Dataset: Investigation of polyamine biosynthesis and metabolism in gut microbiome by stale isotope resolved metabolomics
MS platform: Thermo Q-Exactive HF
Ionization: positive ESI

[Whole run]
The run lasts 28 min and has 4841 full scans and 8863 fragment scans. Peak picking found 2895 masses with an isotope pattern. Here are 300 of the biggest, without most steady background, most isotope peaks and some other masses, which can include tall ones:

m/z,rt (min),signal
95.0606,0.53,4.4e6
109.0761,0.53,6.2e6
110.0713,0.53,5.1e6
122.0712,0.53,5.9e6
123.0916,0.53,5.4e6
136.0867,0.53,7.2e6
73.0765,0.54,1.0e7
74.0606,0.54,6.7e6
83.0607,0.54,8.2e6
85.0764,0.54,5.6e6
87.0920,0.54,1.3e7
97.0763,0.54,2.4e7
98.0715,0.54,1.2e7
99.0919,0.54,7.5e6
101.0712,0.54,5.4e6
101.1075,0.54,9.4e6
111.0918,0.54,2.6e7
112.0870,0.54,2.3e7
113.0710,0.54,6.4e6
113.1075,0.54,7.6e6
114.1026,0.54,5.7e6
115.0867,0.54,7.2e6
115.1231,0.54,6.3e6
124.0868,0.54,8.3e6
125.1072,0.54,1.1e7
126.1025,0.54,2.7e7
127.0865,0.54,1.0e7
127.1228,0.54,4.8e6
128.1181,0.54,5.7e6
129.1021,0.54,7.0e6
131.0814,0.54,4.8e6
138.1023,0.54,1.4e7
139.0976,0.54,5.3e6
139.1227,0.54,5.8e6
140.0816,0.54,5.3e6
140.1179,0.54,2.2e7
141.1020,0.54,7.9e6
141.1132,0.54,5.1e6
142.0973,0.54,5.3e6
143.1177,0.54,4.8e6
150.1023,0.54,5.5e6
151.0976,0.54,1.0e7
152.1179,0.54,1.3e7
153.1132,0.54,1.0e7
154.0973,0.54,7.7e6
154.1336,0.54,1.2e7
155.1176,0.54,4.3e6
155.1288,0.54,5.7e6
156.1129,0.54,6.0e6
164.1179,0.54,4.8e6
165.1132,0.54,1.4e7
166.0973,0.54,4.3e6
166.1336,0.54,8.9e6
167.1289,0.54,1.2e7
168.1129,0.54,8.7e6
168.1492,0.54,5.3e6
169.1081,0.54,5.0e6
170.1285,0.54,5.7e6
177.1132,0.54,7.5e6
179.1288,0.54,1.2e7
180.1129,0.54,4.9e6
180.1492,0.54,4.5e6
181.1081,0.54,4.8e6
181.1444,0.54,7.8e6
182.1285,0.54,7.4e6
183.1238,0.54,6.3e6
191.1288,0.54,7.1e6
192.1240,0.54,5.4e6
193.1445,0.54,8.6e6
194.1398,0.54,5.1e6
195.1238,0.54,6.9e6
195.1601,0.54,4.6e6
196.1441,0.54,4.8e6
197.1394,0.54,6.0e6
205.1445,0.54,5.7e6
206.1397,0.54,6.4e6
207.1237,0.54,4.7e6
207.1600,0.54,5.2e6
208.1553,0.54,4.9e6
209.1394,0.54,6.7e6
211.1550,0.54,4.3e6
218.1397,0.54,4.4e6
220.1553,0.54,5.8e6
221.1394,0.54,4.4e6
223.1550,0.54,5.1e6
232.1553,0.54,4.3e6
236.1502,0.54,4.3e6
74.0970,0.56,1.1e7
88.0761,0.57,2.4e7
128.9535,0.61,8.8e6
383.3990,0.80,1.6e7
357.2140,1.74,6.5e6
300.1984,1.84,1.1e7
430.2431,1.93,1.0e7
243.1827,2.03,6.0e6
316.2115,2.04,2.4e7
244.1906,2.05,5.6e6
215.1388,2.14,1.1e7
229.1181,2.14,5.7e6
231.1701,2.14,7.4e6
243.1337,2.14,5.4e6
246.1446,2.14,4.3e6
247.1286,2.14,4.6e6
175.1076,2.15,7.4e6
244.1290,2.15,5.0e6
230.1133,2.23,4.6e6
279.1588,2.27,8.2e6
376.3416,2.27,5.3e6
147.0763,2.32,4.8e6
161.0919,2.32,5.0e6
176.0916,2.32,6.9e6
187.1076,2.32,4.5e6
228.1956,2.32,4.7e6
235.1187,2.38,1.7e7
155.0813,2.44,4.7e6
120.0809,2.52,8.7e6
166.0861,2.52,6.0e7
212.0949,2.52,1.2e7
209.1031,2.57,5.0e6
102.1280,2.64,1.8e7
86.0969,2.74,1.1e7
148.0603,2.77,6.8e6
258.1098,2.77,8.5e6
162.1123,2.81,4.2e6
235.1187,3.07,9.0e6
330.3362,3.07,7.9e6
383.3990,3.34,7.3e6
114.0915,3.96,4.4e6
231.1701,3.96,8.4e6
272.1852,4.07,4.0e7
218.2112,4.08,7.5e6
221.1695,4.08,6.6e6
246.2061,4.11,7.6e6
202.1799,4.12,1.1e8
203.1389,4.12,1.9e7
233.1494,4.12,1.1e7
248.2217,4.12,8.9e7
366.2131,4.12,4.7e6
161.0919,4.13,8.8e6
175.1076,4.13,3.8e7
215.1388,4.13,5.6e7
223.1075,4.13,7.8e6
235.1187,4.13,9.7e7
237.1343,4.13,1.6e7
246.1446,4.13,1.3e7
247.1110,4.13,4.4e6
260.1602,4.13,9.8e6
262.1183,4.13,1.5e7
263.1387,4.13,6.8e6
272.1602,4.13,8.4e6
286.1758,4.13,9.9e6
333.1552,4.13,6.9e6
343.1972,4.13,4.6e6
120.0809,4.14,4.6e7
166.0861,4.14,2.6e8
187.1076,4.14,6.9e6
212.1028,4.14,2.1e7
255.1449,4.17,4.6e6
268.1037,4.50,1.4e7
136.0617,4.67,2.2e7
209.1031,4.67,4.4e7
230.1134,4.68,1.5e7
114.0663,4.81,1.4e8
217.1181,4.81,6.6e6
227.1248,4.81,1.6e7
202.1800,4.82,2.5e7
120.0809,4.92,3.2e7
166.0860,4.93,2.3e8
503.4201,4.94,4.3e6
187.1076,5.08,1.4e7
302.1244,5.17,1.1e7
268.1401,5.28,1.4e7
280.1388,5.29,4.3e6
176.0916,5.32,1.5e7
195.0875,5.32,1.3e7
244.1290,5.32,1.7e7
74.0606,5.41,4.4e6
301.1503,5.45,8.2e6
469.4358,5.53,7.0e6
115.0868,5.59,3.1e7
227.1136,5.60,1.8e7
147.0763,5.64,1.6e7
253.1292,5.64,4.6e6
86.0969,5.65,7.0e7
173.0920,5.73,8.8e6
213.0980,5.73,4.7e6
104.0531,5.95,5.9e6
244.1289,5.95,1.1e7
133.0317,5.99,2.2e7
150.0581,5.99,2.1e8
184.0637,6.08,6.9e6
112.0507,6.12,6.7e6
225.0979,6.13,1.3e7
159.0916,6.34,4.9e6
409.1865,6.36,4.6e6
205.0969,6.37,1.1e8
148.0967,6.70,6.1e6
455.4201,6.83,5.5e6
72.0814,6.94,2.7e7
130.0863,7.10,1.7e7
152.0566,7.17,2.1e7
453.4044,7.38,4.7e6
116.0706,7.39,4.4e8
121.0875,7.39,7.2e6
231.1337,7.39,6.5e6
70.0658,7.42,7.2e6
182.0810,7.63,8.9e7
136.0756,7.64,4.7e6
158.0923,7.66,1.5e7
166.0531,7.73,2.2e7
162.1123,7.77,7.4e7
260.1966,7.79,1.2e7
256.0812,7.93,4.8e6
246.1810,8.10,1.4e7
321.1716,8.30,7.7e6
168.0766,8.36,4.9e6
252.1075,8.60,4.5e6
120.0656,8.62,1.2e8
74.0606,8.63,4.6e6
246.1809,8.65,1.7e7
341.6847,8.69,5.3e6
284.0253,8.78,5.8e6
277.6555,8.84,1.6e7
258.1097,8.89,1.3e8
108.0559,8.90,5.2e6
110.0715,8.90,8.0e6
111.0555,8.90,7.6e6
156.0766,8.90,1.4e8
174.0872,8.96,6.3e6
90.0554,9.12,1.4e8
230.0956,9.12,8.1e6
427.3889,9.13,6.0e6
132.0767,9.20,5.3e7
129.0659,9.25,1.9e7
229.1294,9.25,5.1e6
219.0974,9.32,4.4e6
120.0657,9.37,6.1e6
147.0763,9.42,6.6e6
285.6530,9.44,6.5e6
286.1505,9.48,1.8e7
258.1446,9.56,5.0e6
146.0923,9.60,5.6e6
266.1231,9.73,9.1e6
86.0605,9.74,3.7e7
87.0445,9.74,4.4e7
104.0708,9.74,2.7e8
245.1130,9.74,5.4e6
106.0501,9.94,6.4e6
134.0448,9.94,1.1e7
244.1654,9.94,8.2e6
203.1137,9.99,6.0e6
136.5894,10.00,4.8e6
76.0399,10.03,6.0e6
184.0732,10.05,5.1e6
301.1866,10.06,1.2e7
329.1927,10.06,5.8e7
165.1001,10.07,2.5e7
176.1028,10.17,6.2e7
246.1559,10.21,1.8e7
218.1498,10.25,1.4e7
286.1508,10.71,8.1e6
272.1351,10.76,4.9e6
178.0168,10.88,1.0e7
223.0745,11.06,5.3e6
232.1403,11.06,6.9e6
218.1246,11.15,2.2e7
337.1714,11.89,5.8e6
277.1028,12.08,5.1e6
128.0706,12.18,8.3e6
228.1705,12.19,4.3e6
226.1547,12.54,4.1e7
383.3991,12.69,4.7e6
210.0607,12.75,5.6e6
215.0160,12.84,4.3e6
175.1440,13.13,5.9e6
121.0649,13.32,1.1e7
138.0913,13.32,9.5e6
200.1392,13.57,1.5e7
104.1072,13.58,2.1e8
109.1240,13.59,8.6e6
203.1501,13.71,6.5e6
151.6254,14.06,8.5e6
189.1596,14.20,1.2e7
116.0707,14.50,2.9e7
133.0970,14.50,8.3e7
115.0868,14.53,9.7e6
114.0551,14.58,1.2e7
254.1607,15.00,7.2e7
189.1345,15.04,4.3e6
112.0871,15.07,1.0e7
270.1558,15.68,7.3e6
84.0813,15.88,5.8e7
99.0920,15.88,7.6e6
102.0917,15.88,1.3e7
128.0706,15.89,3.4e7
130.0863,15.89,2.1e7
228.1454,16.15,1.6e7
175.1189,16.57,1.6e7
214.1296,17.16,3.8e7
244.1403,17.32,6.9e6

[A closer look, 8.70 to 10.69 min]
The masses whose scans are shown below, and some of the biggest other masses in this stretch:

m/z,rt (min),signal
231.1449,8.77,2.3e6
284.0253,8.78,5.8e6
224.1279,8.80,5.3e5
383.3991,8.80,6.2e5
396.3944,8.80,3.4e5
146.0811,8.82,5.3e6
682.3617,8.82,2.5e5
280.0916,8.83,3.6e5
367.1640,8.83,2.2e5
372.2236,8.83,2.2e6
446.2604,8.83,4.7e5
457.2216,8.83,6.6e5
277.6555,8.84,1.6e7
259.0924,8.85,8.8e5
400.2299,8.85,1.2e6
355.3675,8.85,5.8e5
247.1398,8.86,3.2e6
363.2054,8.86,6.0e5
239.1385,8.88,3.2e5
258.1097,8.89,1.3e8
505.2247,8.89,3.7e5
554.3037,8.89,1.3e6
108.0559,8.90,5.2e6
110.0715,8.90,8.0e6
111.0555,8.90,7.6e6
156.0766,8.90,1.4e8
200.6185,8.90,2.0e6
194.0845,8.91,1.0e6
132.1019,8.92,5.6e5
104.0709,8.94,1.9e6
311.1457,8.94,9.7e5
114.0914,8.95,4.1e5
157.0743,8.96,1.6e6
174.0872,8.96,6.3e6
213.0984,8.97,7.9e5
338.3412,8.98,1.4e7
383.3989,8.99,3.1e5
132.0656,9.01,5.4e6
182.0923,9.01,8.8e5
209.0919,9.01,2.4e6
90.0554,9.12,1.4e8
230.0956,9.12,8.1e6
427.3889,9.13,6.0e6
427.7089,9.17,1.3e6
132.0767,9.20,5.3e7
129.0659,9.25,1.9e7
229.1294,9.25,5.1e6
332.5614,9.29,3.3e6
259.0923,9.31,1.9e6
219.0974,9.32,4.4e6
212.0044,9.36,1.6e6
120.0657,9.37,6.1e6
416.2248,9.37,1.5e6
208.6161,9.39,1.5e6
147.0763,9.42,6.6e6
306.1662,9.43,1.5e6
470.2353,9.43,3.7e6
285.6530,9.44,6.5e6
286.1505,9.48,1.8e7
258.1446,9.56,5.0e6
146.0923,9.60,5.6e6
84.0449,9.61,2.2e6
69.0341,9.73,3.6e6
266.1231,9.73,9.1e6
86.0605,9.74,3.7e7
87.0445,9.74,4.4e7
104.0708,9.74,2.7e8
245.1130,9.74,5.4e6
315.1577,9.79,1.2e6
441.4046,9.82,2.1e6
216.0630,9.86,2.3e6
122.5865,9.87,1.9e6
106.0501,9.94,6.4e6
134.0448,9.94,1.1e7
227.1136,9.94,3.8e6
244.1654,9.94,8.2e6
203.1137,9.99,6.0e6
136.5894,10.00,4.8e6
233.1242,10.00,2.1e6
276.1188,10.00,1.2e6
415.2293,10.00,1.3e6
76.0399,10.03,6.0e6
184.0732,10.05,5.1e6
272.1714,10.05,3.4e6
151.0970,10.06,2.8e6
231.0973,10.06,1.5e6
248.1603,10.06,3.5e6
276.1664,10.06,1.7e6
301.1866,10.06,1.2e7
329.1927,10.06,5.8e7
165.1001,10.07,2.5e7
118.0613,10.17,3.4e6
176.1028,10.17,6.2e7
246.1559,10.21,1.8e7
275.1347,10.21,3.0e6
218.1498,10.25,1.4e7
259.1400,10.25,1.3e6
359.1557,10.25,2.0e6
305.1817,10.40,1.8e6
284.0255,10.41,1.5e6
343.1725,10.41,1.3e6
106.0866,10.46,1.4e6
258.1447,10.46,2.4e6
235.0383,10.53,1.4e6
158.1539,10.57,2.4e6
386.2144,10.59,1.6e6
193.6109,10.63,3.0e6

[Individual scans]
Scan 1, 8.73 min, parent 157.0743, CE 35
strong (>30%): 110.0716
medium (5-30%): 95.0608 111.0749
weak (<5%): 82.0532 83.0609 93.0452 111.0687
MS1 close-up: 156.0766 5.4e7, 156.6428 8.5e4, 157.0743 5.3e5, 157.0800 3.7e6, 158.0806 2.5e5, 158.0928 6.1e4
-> Small ions: 95.0608 C5H7N2+. The spectrum may be mixed.

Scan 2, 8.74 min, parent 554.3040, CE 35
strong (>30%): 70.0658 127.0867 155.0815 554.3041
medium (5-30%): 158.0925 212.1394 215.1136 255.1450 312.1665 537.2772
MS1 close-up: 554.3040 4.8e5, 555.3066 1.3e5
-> Tentatively CC(NC(=O)C1CCCN1C(=O)CN)C(=O)NCC(=O)N1CCCC1C(=O)NC(CCCN=C(N)N)C(=O)O or a related isomer (C23H39N9O7, [M+H]+). Class: Polypeptides.
Fragment ions: m/z 554.3041 precursor; m/z 312.1665 C13H22N5O4+; m/z 215.1136 C8H15N4O3+; m/z 212.1394 C10H18N3O2+; m/z 158.0925 C6H12N3O2+; m/z 155.0815 C7H11N2O2+; m/z 127.0867 C6H11N2O+; m/z 70.0658 C4H8N+
Structure candidates for C23H39N9O7 [M+H]+, most likely first: CC(NC(=O)C1CCCN1C(=O)CN)C(=O)NCC(=O)N1CCCC1C(=O)NC(CCCN=C(N)N)C(=O)O (15%); not listed (85%)

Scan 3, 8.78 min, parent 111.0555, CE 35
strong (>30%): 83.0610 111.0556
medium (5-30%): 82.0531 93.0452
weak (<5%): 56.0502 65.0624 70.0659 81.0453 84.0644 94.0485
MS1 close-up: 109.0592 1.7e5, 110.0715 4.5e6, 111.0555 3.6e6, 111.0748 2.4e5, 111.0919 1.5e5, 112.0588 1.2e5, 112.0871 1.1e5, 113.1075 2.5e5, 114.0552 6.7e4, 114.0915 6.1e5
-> Likely Imidazole-4-acetaldehyde, O=CCc1c[nH]cn1 (C5H6N2O, [M+H]+). Class: Azoles.
Fragment ions: m/z 111.0556 precursor; m/z 93.0452 C5H5N2+ (loss of H2O); m/z 83.0610 C4H7N2+ (loss of CO)
Structure candidates for C5H6N2O [M+H]+, most likely first: Imidazole-4-acetaldehyde, O=CCc1c[nH]cn1 (80%); not listed (20%)

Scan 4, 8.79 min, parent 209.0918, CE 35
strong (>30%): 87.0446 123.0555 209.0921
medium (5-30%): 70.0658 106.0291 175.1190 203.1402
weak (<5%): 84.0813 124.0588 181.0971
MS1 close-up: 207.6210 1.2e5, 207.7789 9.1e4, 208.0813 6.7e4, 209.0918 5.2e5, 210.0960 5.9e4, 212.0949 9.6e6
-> Ion formula C10H13N2O3+; adduct and structure open.
Fragment ions: m/z 209.0921 precursor; m/z 123.0555 C6H7N2O+ (loss of C4H6O2); m/z 106.0291 C6H4NO+ (loss of C4H9NO2); m/z 87.0446 C4H7O2+ (loss of C6H6N2O); m/z 84.0813 C5H10N+ (loss of C5H3NO3); m/z 70.0658 C4H8N+ (loss of C6H5NO3)

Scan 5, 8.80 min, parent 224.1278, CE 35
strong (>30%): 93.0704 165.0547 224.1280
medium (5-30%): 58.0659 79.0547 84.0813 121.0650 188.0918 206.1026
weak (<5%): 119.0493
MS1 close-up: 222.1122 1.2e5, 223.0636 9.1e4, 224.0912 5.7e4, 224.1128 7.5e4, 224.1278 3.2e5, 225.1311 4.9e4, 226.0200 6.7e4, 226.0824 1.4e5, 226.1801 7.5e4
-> Ion formula C12H18NO3+; adduct and structure open.
Fragment ions: m/z 224.1280 precursor; m/z 165.0547 C9H9O3+ (loss of C3H9N); m/z 121.0650 C8H9O+ (loss of C4H9NO2); m/z 119.0493 C8H7O+ (loss of C4H11NO2); m/z 93.0704 C7H9+ (loss of C5H9NO3); m/z 84.0813 C5H10N+ (loss of C7H8O3); m/z 79.0547 C6H7+ (loss of C6H11NO3); m/z 58.0659 C3H8N+ (loss of C9H10O3)

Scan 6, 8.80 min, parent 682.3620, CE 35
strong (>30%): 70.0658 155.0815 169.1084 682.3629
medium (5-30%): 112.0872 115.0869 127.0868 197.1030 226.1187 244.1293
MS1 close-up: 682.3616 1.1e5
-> Small ions: 169.1084 C7H13N4O+, 155.0815 C7H11N2O2+, 127.0868 C6H11N2O+, 115.0869 C5H11N2O+, 112.0872 C5H10N3+, 70.0658 C4H8N+. Possible markers: 70.0658 (proline immonium).

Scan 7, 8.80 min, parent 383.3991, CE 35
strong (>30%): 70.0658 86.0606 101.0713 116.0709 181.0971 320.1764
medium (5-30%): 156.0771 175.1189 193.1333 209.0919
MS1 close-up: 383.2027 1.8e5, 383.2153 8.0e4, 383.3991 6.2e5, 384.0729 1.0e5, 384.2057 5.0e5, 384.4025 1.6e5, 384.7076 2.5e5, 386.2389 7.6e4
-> Tentative composition C24H51N2O+. Another ion of the same compound would help confirm this.

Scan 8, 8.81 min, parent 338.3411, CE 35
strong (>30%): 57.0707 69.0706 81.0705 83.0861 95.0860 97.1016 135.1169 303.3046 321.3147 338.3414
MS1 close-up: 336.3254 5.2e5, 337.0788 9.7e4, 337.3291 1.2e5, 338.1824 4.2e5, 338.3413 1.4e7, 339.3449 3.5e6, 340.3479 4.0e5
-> Ion formula C22H44NO+; adduct and structure open.
Fragment ions: m/z 338.3414 precursor; m/z 303.3046 C22H39+ (loss of H2O + NH3); m/z 135.1169 C10H15+; m/z 97.1016 C7H13+; m/z 95.0860 C7H11+; m/z 83.0861 C6H11+; m/z 81.0705 C6H9+; m/z 69.0706 C5H9+; m/z 57.0707 C4H9+

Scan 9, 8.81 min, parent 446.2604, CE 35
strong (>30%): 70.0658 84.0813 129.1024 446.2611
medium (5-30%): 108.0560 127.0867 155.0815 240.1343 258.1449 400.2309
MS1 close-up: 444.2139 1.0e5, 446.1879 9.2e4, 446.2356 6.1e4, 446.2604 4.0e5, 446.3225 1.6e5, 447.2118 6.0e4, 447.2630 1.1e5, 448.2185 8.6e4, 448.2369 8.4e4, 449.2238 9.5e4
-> Likely formula C19H35N5O7 ([M+H]+, ion C19H36N5O7+).
Fragment ions: m/z 446.2611 precursor; m/z 258.1449 C11H20N3O4+ (loss of C8H16N2O3); m/z 240.1343 C11H18N3O3+; m/z 155.0815 C7H11N2O2+; m/z 129.1024 C6H13N2O+; m/z 127.0867 C6H11N2O+; m/z 108.0560 C5H6N3+; m/z 84.0813 C5H10N+; m/z 70.0658 C4H8N+
Structure candidates for C19H35N5O7 [M+H]+, most likely first: CC(NC(=O)C(CCC(=O)O)NC(=O)C(N)CCCCN)C(=O)NC(C(=O)O)C(C)C (in silico) (13%); not listed (87%)

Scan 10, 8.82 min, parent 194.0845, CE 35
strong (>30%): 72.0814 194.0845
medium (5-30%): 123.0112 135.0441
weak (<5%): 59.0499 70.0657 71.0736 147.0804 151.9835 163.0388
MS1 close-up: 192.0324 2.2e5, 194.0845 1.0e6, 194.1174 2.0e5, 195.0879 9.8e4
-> Tentatively 3-[2-hydroxypropyl(methyl)amino]propane-1-sulfonic acid, CC(O)CN(C)CCCS(=O)(=O)O or a related isomer (C7H17NO4S, [M+H-H2O]+).
Fragment ions: m/z 194.0845 precursor; m/z 123.0112 C3H7O3S+ (loss of C4H9N); m/z 72.0814 C4H10N+ (loss of C3H6O3S); m/z 70.0657 C4H8N+ (loss of C3H8O3S); m/z 59.0499 C3H7O+ (loss of C4H9NO2S)
Structure candidates for C7H17NO4S [M+H-H2O]+, most likely first: 3-[2-hydroxypropyl(methyl)amino]propane-1-sulfonic acid, CC(O)CN(C)CCCS(=O)(=O)O (27%); C[N+](C)(CCO)CCCS(=O)(=O)[O-] (3%); not listed (70%)

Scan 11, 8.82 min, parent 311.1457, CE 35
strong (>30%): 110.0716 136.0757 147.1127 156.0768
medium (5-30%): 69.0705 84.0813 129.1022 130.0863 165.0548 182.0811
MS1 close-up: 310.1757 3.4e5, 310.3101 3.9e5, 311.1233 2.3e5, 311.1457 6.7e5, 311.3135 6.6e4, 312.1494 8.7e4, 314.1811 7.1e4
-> Likely histidine, NC(Cc1c[nH]cn1)C(=O)O (C6H9N3O2, [2M+H]+). Class: Carboxylic acids and derivatives. Another ion of the same compound would help confirm this.
Fragment ions: m/z 182.0811 C9H12NO3+ (loss of C3H7N5O); m/z 156.0768 C6H10N3O2+ (loss of C6H9N3O2); m/z 147.1127 C6H15N2O2+ (loss of C6H4N4O2); m/z 136.0757 C8H10NO+ (loss of C4H9N5O3); m/z 130.0863 C6H12NO2+ (loss of C6H7N5O2); m/z 129.1022 C6H13N2O+ (loss of C6H6N4O3); m/z 110.0716 C5H8N3+ histidine immonium; m/z 84.0813 C5H10N+; m/z 69.0705 C5H9+

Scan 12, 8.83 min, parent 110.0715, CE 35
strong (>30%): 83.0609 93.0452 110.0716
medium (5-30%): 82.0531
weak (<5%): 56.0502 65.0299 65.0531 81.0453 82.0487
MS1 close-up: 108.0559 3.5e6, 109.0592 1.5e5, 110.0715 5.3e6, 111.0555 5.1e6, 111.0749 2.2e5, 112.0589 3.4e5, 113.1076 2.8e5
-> Ion formula C5H8N3+; adduct and structure open. May be an in-source fragment.
Fragment ions: m/z 110.0716 precursor; m/z 93.0452 C5H5N2+ (loss of NH3); m/z 83.0609 C4H7N2+ (loss of HCN); m/z 81.0453 C4H5N2+ (loss of CH3N); m/z 56.0502 C3H6N+ (loss of C2H2N2)

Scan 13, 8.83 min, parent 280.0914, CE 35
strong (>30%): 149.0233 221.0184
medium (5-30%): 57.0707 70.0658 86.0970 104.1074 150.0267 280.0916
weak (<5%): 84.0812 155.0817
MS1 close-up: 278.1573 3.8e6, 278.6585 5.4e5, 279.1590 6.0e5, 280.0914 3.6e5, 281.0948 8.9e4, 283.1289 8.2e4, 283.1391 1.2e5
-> Losses from the precursor: C3H9N to 221.0184. Small ions: 86.0970 C5H12N+, 70.0658 C4H8N+. Possible markers: 70.0658 (proline immonium).

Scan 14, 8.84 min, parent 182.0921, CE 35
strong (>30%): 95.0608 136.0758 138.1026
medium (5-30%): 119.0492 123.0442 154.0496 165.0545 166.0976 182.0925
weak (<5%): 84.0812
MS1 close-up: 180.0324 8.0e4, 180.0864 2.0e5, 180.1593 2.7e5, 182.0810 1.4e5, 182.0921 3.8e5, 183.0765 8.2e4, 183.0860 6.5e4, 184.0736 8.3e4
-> Ion formula C8H12N3O2+; adduct and structure open.
Fragment ions: m/z 182.0925 precursor; m/z 138.1026 C7H12N3+ (loss of CO2); m/z 123.0442 C7H7O2+ (loss of CH5N3); m/z 95.0608 C5H7N2+ (loss of C3H5NO2); m/z 84.0812 C5H10N+ (loss of C3H2N2O2)

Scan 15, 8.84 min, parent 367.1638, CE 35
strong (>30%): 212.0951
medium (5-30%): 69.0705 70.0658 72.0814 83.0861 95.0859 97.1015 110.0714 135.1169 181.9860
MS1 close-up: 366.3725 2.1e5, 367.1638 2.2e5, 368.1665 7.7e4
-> Candidate ion formulas, none certain: C21H23N2O4+ 0.09. Small ions: 135.1169 C10H15+, 110.0714 C5H8N3+, 97.1015 C7H13+, 95.0859 C7H11+, 83.0861 C6H11+, 72.0814 C4H10N+, 70.0658 C4H8N+, 69.0705 C5H9+.

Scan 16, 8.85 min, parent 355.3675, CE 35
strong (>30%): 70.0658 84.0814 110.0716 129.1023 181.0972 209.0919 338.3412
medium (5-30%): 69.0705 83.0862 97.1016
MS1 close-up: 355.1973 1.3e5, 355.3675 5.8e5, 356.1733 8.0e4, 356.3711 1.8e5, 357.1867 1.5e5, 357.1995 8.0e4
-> Likely formula C22H43NO ([M+NH4]+, ion C22H47N2O+). A better scan would help confirm this.
Fragment ions: m/z 129.1023 C6H13N2O+; m/z 97.1016 C7H13+; m/z 84.0814 C5H10N+; m/z 83.0862 C6H11+; m/z 70.0658 C4H8N+; m/z 69.0705 C5H9+

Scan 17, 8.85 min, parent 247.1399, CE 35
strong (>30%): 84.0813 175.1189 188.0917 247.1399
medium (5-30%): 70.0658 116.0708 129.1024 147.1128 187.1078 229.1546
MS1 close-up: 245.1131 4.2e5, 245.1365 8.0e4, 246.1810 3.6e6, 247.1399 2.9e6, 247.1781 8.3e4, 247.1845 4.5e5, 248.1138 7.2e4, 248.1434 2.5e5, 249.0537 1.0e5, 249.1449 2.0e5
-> Likely formula C9H18N4O4 ([M+H]+, ion C9H19N4O4+). Class: Carboxylic acids and derivatives.
Fragment ions: m/z 247.1399 precursor; m/z 188.0917 C8H14NO4+ (loss of CH5N3); m/z 187.1078 C8H15N2O3+ (loss of CH4N2O); m/z 175.1189 C6H15N4O2+ (loss of C3H4O2); m/z 147.1128 C6H15N2O2+ (loss of C3H4N2O2); m/z 129.1024 C6H13N2O+ (loss of C3H6N2O3); m/z 116.0708 C5H10NO2+ (loss of C4H9N3O2); m/z 84.0813 C5H10N+ (loss of C4H9N3O4); m/z 70.0658 C4H8N+ (loss of C5H11N3O4)
Structure candidates for C9H18N4O4 [M+H]+, most likely first: CC(O)C(=O)NC(CCCNC(=N)N)C(=O)O (in silico) (15%); not listed (85%)

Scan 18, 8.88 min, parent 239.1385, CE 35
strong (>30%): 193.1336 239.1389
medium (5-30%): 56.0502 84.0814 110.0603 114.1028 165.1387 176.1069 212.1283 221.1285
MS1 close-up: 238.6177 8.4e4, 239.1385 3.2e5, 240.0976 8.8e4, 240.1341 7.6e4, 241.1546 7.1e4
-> Ion formula C12H19N2O3+; adduct and structure open. Class: Carboxylic acids and derivatives.
Fragment ions: m/z 239.1389 precursor; m/z 221.1285 C12H17N2O2+ (loss of H2O); m/z 212.1283 C11H18NO3+ (loss of HCN); m/z 193.1336 C11H17N2O+ (loss of CH2O2); m/z 176.1069 C11H14NO+ (loss of CH5NO2); m/z 165.1387 C10H17N2+ (loss of C2H2O3); m/z 110.0603 C6H8NO+ (loss of C6H11NO2); m/z 84.0814 C5H10N+ (loss of C7H9NO3); m/z 56.0502 C3H6N+ (loss of C9H13NO3)

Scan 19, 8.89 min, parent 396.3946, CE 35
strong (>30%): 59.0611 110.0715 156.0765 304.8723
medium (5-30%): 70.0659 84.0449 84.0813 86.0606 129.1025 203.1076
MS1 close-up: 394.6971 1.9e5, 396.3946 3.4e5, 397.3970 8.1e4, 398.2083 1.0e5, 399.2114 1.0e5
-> Tentative composition C24H50N3O+. Another ion of the same compound would help confirm this.
Fragment ions: m/z 129.1025 C6H13N2O+; m/z 110.0715 C5H8N3+; m/z 86.0606 C4H8NO+; m/z 84.0813 C5H10N+; m/z 84.0449 C4H6NO+; m/z 70.0659 C4H8N+; m/z 59.0611 C2H7N2+

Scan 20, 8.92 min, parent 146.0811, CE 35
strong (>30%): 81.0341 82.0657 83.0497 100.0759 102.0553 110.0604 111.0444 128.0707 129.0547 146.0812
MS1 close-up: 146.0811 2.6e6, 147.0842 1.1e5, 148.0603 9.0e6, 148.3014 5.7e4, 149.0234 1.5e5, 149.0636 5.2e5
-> Ion formula C6H12NO3+; adduct and structure open.
Fragment ions: m/z 146.0812 precursor; m/z 129.0547 C6H9O3+ (loss of NH3); m/z 128.0707 C6H10NO2+ (loss of H2O); m/z 111.0444 C6H7O2+ (loss of H2O + NH3); m/z 110.0604 C6H8NO+ (loss of 2 H2O); m/z 102.0553 C4H8NO2+ (loss of C2H4O); m/z 100.0759 C5H10NO+ (loss of CH2O2); m/z 83.0497 C5H7O+ (loss of CH5NO2); m/z 82.0657 C5H8N+ (loss of CH2O2 + H2O); m/z 81.0341 C5H5O+

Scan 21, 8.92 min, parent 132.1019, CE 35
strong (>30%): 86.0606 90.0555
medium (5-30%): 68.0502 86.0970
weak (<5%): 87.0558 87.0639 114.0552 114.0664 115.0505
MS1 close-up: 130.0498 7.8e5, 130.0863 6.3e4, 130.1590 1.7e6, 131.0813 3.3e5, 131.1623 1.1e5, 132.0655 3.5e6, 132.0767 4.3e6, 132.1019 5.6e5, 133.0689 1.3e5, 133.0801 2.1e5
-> Likely formula C6H13NO2 ([M+H]+, ion C6H14NO2+). Class: Carboxylic acids and derivatives.
Fragment ions: m/z 90.0555 C3H8NO2+ (loss of C3H6); m/z 86.0970 C5H12N+ (loss of CH2O2); m/z 86.0606 C4H8NO+ (loss of C2H6O); m/z 68.0502 C4H6N+

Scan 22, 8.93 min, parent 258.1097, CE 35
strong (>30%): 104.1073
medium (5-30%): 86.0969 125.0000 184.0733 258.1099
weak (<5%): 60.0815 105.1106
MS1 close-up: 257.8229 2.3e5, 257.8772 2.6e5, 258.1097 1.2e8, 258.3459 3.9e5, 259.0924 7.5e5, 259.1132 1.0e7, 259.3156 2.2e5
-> Level 2: Glycero-3-phosphocholine | C8H20NO6P | [M+H]+ | C[N+](C)(C)CCOP(=O)([O-])OCC(O)CO.
Fragment ions: m/z 258.1099 precursor; m/z 184.0733 C5H15NO4P+ (loss of C3H6O2); m/z 125.0000 C2H6O4P+ (loss of C6H15NO2); m/z 104.1073 C5H14NO+ (loss of C3H7O5P); m/z 86.0969 C5H12N+ (loss of C3H9O6P); m/z 60.0815 C3H10N+ (loss of C5H11O6P)

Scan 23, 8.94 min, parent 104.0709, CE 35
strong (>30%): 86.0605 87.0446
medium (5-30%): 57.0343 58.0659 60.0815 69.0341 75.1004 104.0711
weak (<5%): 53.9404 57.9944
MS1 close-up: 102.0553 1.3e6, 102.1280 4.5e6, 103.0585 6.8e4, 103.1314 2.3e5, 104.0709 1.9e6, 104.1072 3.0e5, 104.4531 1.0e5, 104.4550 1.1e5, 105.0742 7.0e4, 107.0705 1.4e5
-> Likely formula C4H9NO2 ([M+H]+, ion C4H10NO2+).
Fragment ions: m/z 104.0711 precursor; m/z 87.0446 C4H7O2+ (loss of NH3); m/z 86.0605 C4H8NO+ (loss of H2O); m/z 69.0341 C4H5O+ (loss of H2O + NH3); m/z 60.0815 C3H10N+ (loss of CO2); m/z 58.0659 C3H8N+ (loss of CH2O2); m/z 57.0343 C3H5O+ (loss of CH5NO)
Structure candidates for C4H9NO2 [M+H]+, most likely first: gamma-Aminobutyric acid, NCCCC(=O)O (40%); not listed (60%)

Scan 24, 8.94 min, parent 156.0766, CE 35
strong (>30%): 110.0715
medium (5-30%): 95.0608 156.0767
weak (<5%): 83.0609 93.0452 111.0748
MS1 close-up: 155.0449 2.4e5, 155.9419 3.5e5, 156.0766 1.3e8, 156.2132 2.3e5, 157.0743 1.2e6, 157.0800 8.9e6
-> Elutes with scan 11, and the two masses fit one molecule, C6H9N3O2, as [2M+H]+ there and [M+H]+ here. That would make the ion C6H10N3O2+.
Fragment ions: m/z 156.0767 precursor; m/z 110.0715 C5H8N3+ (loss of CH2O2); m/z 95.0608 C5H7N2+ (loss of CH3NO2)

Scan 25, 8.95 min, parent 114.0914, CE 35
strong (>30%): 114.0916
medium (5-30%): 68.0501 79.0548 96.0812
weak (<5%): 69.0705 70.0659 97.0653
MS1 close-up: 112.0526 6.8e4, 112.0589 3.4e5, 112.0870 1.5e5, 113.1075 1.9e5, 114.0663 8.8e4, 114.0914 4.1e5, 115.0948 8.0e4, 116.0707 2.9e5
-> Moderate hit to Caprolactam, O=C1CCCCCN1; C6H11NO as [M+H]+. The formula is firmer than the structure. The isomer Cyclohexanone oxime (ON=C1CCCCC1) fits about as well.
Fragment ions: m/z 114.0916 precursor; m/z 97.0653 C6H9O+ (loss of NH3); m/z 96.0812 C6H10N+ (loss of H2O); m/z 79.0548 C6H7+ (loss of H2O + NH3); m/z 69.0705 C5H9+ (loss of CH3NO); m/z 68.0501 C4H6N+ (loss of C2H6O)

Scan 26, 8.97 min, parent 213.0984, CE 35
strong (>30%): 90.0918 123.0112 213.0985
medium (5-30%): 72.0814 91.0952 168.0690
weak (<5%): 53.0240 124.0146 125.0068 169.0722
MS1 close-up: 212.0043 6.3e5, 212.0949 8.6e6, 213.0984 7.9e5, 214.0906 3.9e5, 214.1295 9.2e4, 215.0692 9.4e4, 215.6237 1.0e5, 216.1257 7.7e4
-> Ion formula C7H18NO4S+; adduct and structure open. Class: Organic sulfonic acids and derivatives. The selected precursor is its M+1 isotope peak.

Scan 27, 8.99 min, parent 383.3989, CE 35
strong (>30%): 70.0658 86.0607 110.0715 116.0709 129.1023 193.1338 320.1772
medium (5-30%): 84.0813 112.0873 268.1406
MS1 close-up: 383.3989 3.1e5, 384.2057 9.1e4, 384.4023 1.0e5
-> Small ions: 129.1023 C6H13N2O+, 116.0709 C5H10NO2+, 112.0873 C5H10N3+, 110.0715 C5H8N3+, 86.0607 C4H8NO+, 84.0813 C5H10N+, 70.0658 C4H8N+. Possible markers: 110.0715 (histidine immonium), 84.0813 (lysine or pipecolate immonium), 70.0658 (proline immonium).

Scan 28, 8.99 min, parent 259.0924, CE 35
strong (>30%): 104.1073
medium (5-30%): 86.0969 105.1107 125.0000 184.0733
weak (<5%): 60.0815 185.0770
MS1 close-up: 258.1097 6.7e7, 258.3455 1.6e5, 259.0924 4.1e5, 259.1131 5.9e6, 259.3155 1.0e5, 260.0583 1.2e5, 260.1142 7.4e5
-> Ion formula C10H15N2O6+; adduct and structure open. A better scan would help confirm this. The spectrum may be mixed.

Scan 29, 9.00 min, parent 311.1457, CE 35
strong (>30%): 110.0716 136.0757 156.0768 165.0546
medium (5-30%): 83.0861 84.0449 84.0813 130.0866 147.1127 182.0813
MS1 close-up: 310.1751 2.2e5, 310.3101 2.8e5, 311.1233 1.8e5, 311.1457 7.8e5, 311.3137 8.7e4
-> [2M+H]+ of C6H9N3O2; best candidate, uncertain: histidine, NC(Cc1c[nH]cn1)C(=O)O. Another ion of the same compound would help confirm this.
Fragment ions: m/z 182.0813 C9H12NO3+ (loss of C3H7N5O); m/z 156.0768 C6H10N3O2+ (loss of C6H9N3O2); m/z 147.1127 C6H15N2O2+ (loss of C6H4N4O2); m/z 136.0757 C8H10NO+ (loss of C4H9N5O3); m/z 130.0866 C6H12NO2+ (loss of C6H7N5O2); m/z 110.0716 C5H8N3+; m/z 84.0813 C5H10N+; m/z 84.0449 C4H6NO+; m/z 83.0861 C6H11+

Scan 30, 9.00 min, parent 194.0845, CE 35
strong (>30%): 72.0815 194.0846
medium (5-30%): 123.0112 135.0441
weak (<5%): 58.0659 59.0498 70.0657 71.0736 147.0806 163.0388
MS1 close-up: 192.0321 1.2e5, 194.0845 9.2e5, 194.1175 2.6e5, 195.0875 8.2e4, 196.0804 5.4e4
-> Tentatively 3-[2-hydroxypropyl(methyl)amino]propane-1-sulfonic acid, CC(O)CN(C)CCCS(=O)(=O)O or a related isomer (C7H17NO4S, [M+H-H2O]+).
Fragment ions: m/z 194.0846 precursor; m/z 123.0112 C3H7O3S+ (loss of C4H9N); m/z 72.0815 C4H10N+ (loss of C3H6O3S); m/z 58.0659 C3H8N+ (loss of C4H8O3S)
Structure candidates for C7H17NO4S [M+H-H2O]+, most likely first: 3-[2-hydroxypropyl(methyl)amino]propane-1-sulfonic acid, CC(O)CN(C)CCCS(=O)(=O)O (27%); C[N+](C)(CCO)CCCS(=O)(=O)[O-] (3%); not listed (70%)

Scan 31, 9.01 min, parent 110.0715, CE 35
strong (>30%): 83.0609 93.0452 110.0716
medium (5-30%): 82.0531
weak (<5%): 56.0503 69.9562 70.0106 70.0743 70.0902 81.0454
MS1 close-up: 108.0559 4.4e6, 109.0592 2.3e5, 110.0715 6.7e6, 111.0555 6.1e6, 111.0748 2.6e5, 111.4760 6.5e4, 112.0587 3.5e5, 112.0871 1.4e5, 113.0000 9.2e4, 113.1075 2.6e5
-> Likely formula C5H7N3 ([M+H]+, ion C5H8N3+).
Fragment ions: m/z 110.0716 precursor; m/z 93.0452 C5H5N2+ (loss of NH3); m/z 83.0609 C4H7N2+ (loss of HCN); m/z 81.0454 C4H5N2+ (loss of CH3N); m/z 56.0503 C3H6N+ (loss of C2H2N2)
Structure candidates for C5H7N3 [M+H]+, most likely first: 2-(1H-imidazol-5-yl)ethenamine, NC=Cc1cnc[nH]1 (7%); 3,4-diaminopyridine, N=c1cc[nH]cc1N (4%); not listed (89%)

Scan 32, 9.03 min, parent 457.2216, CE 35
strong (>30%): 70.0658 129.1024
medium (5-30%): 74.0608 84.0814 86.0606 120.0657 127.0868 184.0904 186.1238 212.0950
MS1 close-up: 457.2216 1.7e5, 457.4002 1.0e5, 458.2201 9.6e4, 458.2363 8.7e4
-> Small ions: 129.1024 C6H13N2O+, 127.0868 C6H11N2O+, 120.0657 C4H10NO3+, 86.0606 C4H8NO+, 84.0814 C5H10N+, 70.0658 C4H8N+. Possible markers: 70.0658 (proline immonium).

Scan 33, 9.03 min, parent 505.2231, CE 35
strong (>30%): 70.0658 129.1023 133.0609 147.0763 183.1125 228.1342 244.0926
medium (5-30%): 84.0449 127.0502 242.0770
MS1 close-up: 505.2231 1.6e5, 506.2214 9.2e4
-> Small ions: 147.0763 C5H11N2O3+, 129.1023 C6H13N2O+, 127.0502 C5H7N2O2+, 84.0449 C4H6NO+, 70.0658 C4H8N+. Possible markers: 84.0449 (glutamate or glutamine fragment), 70.0658 (proline immonium).

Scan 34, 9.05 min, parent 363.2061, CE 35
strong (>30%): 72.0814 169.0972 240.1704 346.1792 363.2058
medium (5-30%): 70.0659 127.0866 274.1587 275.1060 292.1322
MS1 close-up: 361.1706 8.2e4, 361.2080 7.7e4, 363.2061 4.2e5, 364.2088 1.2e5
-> Likely formula C15H30N4O4S ([M+H]+, ion C15H31N4O4S+).
Fragment ions: m/z 363.2058 precursor; m/z 346.1792 C15H28N3O4S+ (loss of NH3); m/z 292.1322 C11H22N3O4S+ (loss of C4H9N); m/z 275.1060 C11H19N2O4S+ (loss of C4H12N2); m/z 274.1587 C12H24N3O2S+ (loss of C3H7NO2); m/z 240.1704 C12H22N3O2+ (loss of C3H9NO2S); m/z 169.0972 C8H13N2O2+ (loss of C7H18N2O2S); m/z 127.0866 C6H11N2O+; m/z 72.0814 C4H10N+; m/z 70.0659 C4H8N+

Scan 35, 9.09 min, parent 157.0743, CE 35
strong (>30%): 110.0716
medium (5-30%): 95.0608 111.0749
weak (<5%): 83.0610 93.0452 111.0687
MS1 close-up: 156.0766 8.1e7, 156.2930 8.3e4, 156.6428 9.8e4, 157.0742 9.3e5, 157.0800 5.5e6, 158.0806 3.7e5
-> Small ions: 110.0716 C5H8N3+, 95.0608 C5H7N2+. Possible markers: 110.0716 (histidine immonium). The spectrum may be mixed.

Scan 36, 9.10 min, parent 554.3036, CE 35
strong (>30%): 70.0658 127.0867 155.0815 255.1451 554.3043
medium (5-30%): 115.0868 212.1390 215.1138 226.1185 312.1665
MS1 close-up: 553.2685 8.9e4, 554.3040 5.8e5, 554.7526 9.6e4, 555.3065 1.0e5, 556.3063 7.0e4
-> Tentatively CC(NC(=O)C1CCCN1C(=O)CN)C(=O)NCC(=O)N1CCCC1C(=O)NC(CCCN=C(N)N)C(=O)O or a related isomer (C23H39N9O7, [M+H]+). Class: Polypeptides.
Fragment ions: m/z 554.3043 precursor; m/z 312.1665 C13H22N5O4+; m/z 226.1185 C10H16N3O3+; m/z 215.1138 C8H15N4O3+; m/z 212.1390 C10H18N3O2+; m/z 155.0815 C7H11N2O2+; m/z 127.0867 C6H11N2O+; m/z 115.0868 C5H11N2O+; m/z 70.0658 C4H8N+
Structure candidates for C23H39N9O7 [M+H]+, most likely first: CC(NC(=O)C1CCCN1C(=O)CN)C(=O)NCC(=O)N1CCCC1C(=O)NC(CCCN=C(N)N)C(=O)O (15%); not listed (85%)

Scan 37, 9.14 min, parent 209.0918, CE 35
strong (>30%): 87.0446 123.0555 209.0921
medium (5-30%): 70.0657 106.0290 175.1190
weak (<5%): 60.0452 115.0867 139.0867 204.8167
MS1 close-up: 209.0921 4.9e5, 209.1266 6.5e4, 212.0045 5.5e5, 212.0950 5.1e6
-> Likely 4-(3-carbamoylpyridin-1-ium-1-yl)butanoic acid, NC(=O)c1ccc[n+](CCCC(=O)O)c1 (C10H13N2O3, [M]+).
Fragment ions: m/z 209.0921 precursor; m/z 123.0555 C6H7N2O+ (loss of C4H6O2); m/z 106.0290 C6H4NO+ (loss of C4H9NO2); m/z 87.0446 C4H7O2+ (piece *CCCC(=O)O); m/z 70.0657 C4H8N+ (loss of C6H5NO3); m/z 60.0452 C2H6NO+ (loss of C8H7NO2)
Structure candidates for C10H13N2O3 [M]+, most likely first: 4-(3-carbamoylpyridin-1-ium-1-yl)butanoic acid, NC(=O)c1ccc[n+](CCCC(=O)O)c1 (71%); not listed (29%)

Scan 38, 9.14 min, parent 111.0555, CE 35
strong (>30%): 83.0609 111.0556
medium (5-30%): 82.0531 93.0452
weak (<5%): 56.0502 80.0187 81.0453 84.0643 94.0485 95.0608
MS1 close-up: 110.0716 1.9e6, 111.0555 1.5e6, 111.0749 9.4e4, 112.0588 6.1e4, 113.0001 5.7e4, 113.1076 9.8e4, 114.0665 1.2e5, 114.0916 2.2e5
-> Likely Imidazole-4-acetaldehyde, O=CCc1c[nH]cn1 (C5H6N2O, [M+H]+). Class: Azoles.
Fragment ions: m/z 111.0556 precursor; m/z 93.0452 C5H5N2+ (loss of H2O); m/z 83.0609 C4H7N2+ (loss of CO)
Structure candidates for C5H6N2O [M+H]+, most likely first: Imidazole-4-acetaldehyde, O=CCc1c[nH]cn1 (80%); not listed (20%)

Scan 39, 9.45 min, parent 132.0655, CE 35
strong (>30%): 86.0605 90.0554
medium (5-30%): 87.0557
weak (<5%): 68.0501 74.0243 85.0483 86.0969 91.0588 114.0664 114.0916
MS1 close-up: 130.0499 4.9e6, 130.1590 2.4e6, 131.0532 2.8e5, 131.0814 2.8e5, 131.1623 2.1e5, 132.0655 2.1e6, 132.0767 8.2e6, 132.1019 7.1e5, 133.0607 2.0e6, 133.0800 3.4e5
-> Likely N-acetylalanine, CC(=O)NC(C)C(=O)O (C5H9NO3, [M+H]+). Class: Carboxylic acids and derivatives. The spectrum may be mixed.
Fragment ions: m/z 90.0554 C3H8NO2+ (loss of C2H2O); m/z 86.0605 C4H8NO+ (loss of CH2O2); m/z 68.0501 C4H6N+ (loss of CH2O2 + H2O)
Structure candidates for C5H9NO3 [M+H]+, most likely first: N-acetylalanine, CC(=O)NC(C)C(=O)O (74%); not listed (26%)

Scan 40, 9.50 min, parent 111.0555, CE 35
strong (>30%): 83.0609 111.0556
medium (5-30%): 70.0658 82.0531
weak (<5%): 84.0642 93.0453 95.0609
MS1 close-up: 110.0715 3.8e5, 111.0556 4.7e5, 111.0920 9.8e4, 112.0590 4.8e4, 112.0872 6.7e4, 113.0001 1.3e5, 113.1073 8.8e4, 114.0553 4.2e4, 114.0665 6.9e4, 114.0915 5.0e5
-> Likely Imidazole-4-acetaldehyde, O=CCc1c[nH]cn1 (C5H6N2O, [M+H]+). Class: Azoles.
Fragment ions: m/z 111.0556 precursor; m/z 93.0453 C5H5N2+ (loss of H2O); m/z 83.0609 C4H7N2+ (loss of CO)
Structure candidates for C5H6N2O [M+H]+, most likely first: Imidazole-4-acetaldehyde, O=CCc1c[nH]cn1 (73%); not listed (27%)

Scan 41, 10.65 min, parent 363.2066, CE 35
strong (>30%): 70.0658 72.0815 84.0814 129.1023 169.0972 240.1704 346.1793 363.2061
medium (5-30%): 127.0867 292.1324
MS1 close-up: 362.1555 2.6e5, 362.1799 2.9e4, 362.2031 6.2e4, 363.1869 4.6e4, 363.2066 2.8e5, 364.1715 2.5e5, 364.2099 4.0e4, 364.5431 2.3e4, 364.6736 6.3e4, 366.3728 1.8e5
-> Likely formula C15H30N4O4S ([M+H]+, ion C15H31N4O4S+).
Fragment ions: m/z 363.2061 precursor; m/z 346.1793 C15H28N3O4S+ (loss of NH3); m/z 292.1324 C11H22N3O4S+ (loss of C4H9N); m/z 240.1704 C12H22N3O2+ (loss of C3H9NO2S); m/z 169.0972 C8H13N2O2+ (loss of C7H18N2O2S); m/z 129.1023 C6H13N2O+; m/z 127.0867 C6H11N2O+; m/z 84.0814 C5H10N+; m/z 72.0815 C4H10N+; m/z 70.0658 C4H8N+

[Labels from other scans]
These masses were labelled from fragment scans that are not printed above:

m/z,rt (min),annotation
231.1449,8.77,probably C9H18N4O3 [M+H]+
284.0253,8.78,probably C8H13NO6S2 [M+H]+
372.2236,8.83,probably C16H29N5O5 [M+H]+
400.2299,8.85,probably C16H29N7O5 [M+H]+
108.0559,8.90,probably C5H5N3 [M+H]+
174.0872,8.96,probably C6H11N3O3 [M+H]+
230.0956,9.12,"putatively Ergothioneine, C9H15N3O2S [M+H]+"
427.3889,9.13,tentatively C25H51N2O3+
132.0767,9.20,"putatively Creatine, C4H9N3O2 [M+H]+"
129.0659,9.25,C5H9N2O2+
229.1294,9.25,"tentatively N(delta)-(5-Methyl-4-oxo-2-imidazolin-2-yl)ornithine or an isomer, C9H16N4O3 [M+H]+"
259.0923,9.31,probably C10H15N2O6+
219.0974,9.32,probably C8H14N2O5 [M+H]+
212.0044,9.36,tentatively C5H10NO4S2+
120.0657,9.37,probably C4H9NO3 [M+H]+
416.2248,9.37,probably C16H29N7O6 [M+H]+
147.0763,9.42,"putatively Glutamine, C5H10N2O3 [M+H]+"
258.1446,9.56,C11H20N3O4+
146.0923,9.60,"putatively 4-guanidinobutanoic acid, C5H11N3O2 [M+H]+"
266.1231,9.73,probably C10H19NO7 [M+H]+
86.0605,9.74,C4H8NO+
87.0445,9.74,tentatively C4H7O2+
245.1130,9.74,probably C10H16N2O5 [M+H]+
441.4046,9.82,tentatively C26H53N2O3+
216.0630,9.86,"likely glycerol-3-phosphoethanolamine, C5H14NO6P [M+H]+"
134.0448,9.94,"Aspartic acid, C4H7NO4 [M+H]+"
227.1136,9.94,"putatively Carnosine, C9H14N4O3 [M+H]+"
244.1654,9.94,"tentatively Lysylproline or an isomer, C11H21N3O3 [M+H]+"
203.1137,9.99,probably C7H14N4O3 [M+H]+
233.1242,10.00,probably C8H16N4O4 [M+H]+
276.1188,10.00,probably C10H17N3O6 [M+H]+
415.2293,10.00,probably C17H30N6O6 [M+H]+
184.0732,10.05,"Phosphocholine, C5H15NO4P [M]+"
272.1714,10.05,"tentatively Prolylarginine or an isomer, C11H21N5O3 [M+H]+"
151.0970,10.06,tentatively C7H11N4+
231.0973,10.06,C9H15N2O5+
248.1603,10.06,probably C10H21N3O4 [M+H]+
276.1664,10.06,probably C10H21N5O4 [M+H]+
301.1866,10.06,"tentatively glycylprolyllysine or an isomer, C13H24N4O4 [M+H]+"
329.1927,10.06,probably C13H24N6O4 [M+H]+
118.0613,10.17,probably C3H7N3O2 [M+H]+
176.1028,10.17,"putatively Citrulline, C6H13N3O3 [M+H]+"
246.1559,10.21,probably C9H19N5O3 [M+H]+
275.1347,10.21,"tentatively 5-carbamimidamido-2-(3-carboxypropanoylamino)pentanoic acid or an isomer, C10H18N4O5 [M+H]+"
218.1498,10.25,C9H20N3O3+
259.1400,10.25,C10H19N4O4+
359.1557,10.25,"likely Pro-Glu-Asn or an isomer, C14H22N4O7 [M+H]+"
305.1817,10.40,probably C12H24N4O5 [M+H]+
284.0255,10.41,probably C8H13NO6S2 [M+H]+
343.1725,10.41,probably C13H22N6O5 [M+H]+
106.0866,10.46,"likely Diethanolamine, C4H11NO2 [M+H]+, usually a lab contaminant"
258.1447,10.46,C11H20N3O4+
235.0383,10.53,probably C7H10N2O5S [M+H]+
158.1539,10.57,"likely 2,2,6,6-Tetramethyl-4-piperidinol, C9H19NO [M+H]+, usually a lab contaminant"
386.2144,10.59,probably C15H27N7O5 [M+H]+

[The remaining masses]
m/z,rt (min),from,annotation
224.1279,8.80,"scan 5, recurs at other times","C12H18NO3+ (perhaps background, or a peak's tail)"
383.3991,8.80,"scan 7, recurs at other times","tentatively C24H51N2O+ (perhaps background, or a peak's tail)"
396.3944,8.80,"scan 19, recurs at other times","tentatively C24H50N3O+ (perhaps background, or a peak's tail)"
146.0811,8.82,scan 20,C6H12NO3+
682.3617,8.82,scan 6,unassigned
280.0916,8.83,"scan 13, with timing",probably [M+Na]+ of the molecule that gives 258.1097 (putatively Glycero-3-phosphocholine)
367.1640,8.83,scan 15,unassigned
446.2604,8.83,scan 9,probably C19H35N5O7 [M+H]+
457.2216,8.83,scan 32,unassigned
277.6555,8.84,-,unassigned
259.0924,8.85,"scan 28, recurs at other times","probably C10H15N2O6+ (the spectrum may be mixed) (perhaps background, or a peak's tail)"
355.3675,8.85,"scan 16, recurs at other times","probably C22H43NO [M+NH4]+ (perhaps background, or a peak's tail)"
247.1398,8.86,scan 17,probably C9H18N4O4 [M+H]+
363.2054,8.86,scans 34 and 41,probably C15H30N4O4S [M+H]+
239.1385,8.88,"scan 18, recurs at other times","C12H19N2O3+ (perhaps background, or a peak's tail)"
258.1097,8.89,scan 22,"putatively Glycero-3-phosphocholine, C8H20NO6P [M+H]+"
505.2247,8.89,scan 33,unassigned
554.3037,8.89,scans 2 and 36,"tentatively CC(NC(=O)C1CCCN1C(=O)CN)C(=O)NCC(=O)N1CCCC1C(=O)NC(CCCN=C(N)N)C(=O)O or an isomer, C23H39N9O7 [M+H]+"
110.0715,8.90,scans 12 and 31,probably C5H7N3 [M+H]+
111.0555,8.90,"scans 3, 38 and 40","likely Imidazole-4-acetaldehyde, C5H6N2O [M+H]+"
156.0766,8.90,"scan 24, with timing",probably [M+H]+ of the molecule that gives 311.1457 (likely histidine)
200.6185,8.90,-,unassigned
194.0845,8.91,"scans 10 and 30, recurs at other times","tentatively 3-[2-hydroxypropyl(methyl)amino]propane-1-sulfonic acid or an isomer, C7H17NO4S [M+H-H2O]+, usually a lab contaminant (perhaps background, or a peak's tail)"
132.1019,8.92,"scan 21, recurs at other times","probably C6H13NO2 [M+H]+ (perhaps background, or a peak's tail)"
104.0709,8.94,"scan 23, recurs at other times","probably C4H9NO2 [M+H]+ (perhaps background, or a peak's tail)"
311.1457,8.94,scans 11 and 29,"likely histidine, C6H9N3O2 [2M+H]+"
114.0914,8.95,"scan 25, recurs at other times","tentatively Caprolactam or an isomer, C6H11NO [M+H]+, usually a lab contaminant (perhaps background, or a peak's tail)"
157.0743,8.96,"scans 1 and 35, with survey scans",probably an isotope peak of 156.0766
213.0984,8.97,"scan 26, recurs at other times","perhaps an isotope peak of C7H18NO4S+ (perhaps background, or a peak's tail)"
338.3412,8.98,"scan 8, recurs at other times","C22H44NO+ (perhaps background, or a peak's tail)"
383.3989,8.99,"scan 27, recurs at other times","unassigned (perhaps background, or a peak's tail)"
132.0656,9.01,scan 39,"likely N-acetylalanine, C5H9NO3 [M+H]+ (the spectrum may be mixed)"
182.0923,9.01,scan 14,C8H12N3O2+
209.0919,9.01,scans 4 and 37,"likely 4-(3-carbamoylpyridin-1-ium-1-yl)butanoic acid, C10H13N2O3 [M]+"
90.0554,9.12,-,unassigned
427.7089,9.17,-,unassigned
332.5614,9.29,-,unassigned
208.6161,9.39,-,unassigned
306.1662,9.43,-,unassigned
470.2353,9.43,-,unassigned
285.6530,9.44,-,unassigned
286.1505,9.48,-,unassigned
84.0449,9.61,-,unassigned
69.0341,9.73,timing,probably [M+H-H2O]+ of the molecule that gives 87.0445 (tentatively C4H6O2)
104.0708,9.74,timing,probably [M+NH4]+ of the molecule that gives 87.0445 (tentatively C4H6O2)
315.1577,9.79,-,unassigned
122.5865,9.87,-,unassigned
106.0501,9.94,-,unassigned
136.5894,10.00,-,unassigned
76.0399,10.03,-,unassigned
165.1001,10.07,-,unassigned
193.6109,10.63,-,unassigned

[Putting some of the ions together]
- At 8.89 min, 2 masses probably come from one molecule, putatively Glycero-3-phosphocholine (C8H20NO6P): 258.1097 [M+H]+ and 280.0916 [M+Na]+.
- At 8.94 min, 2 masses probably come from one molecule, likely histidine (C6H9N3O2): 311.1457 [2M+H]+ and 156.0766 [M+H]+.
- At 9.74 min, 3 masses probably come from one molecule, C4H6O2: 87.0445 [M+H]+, 104.0708 [M+NH4]+ and 69.0341 [M+H-H2O]+.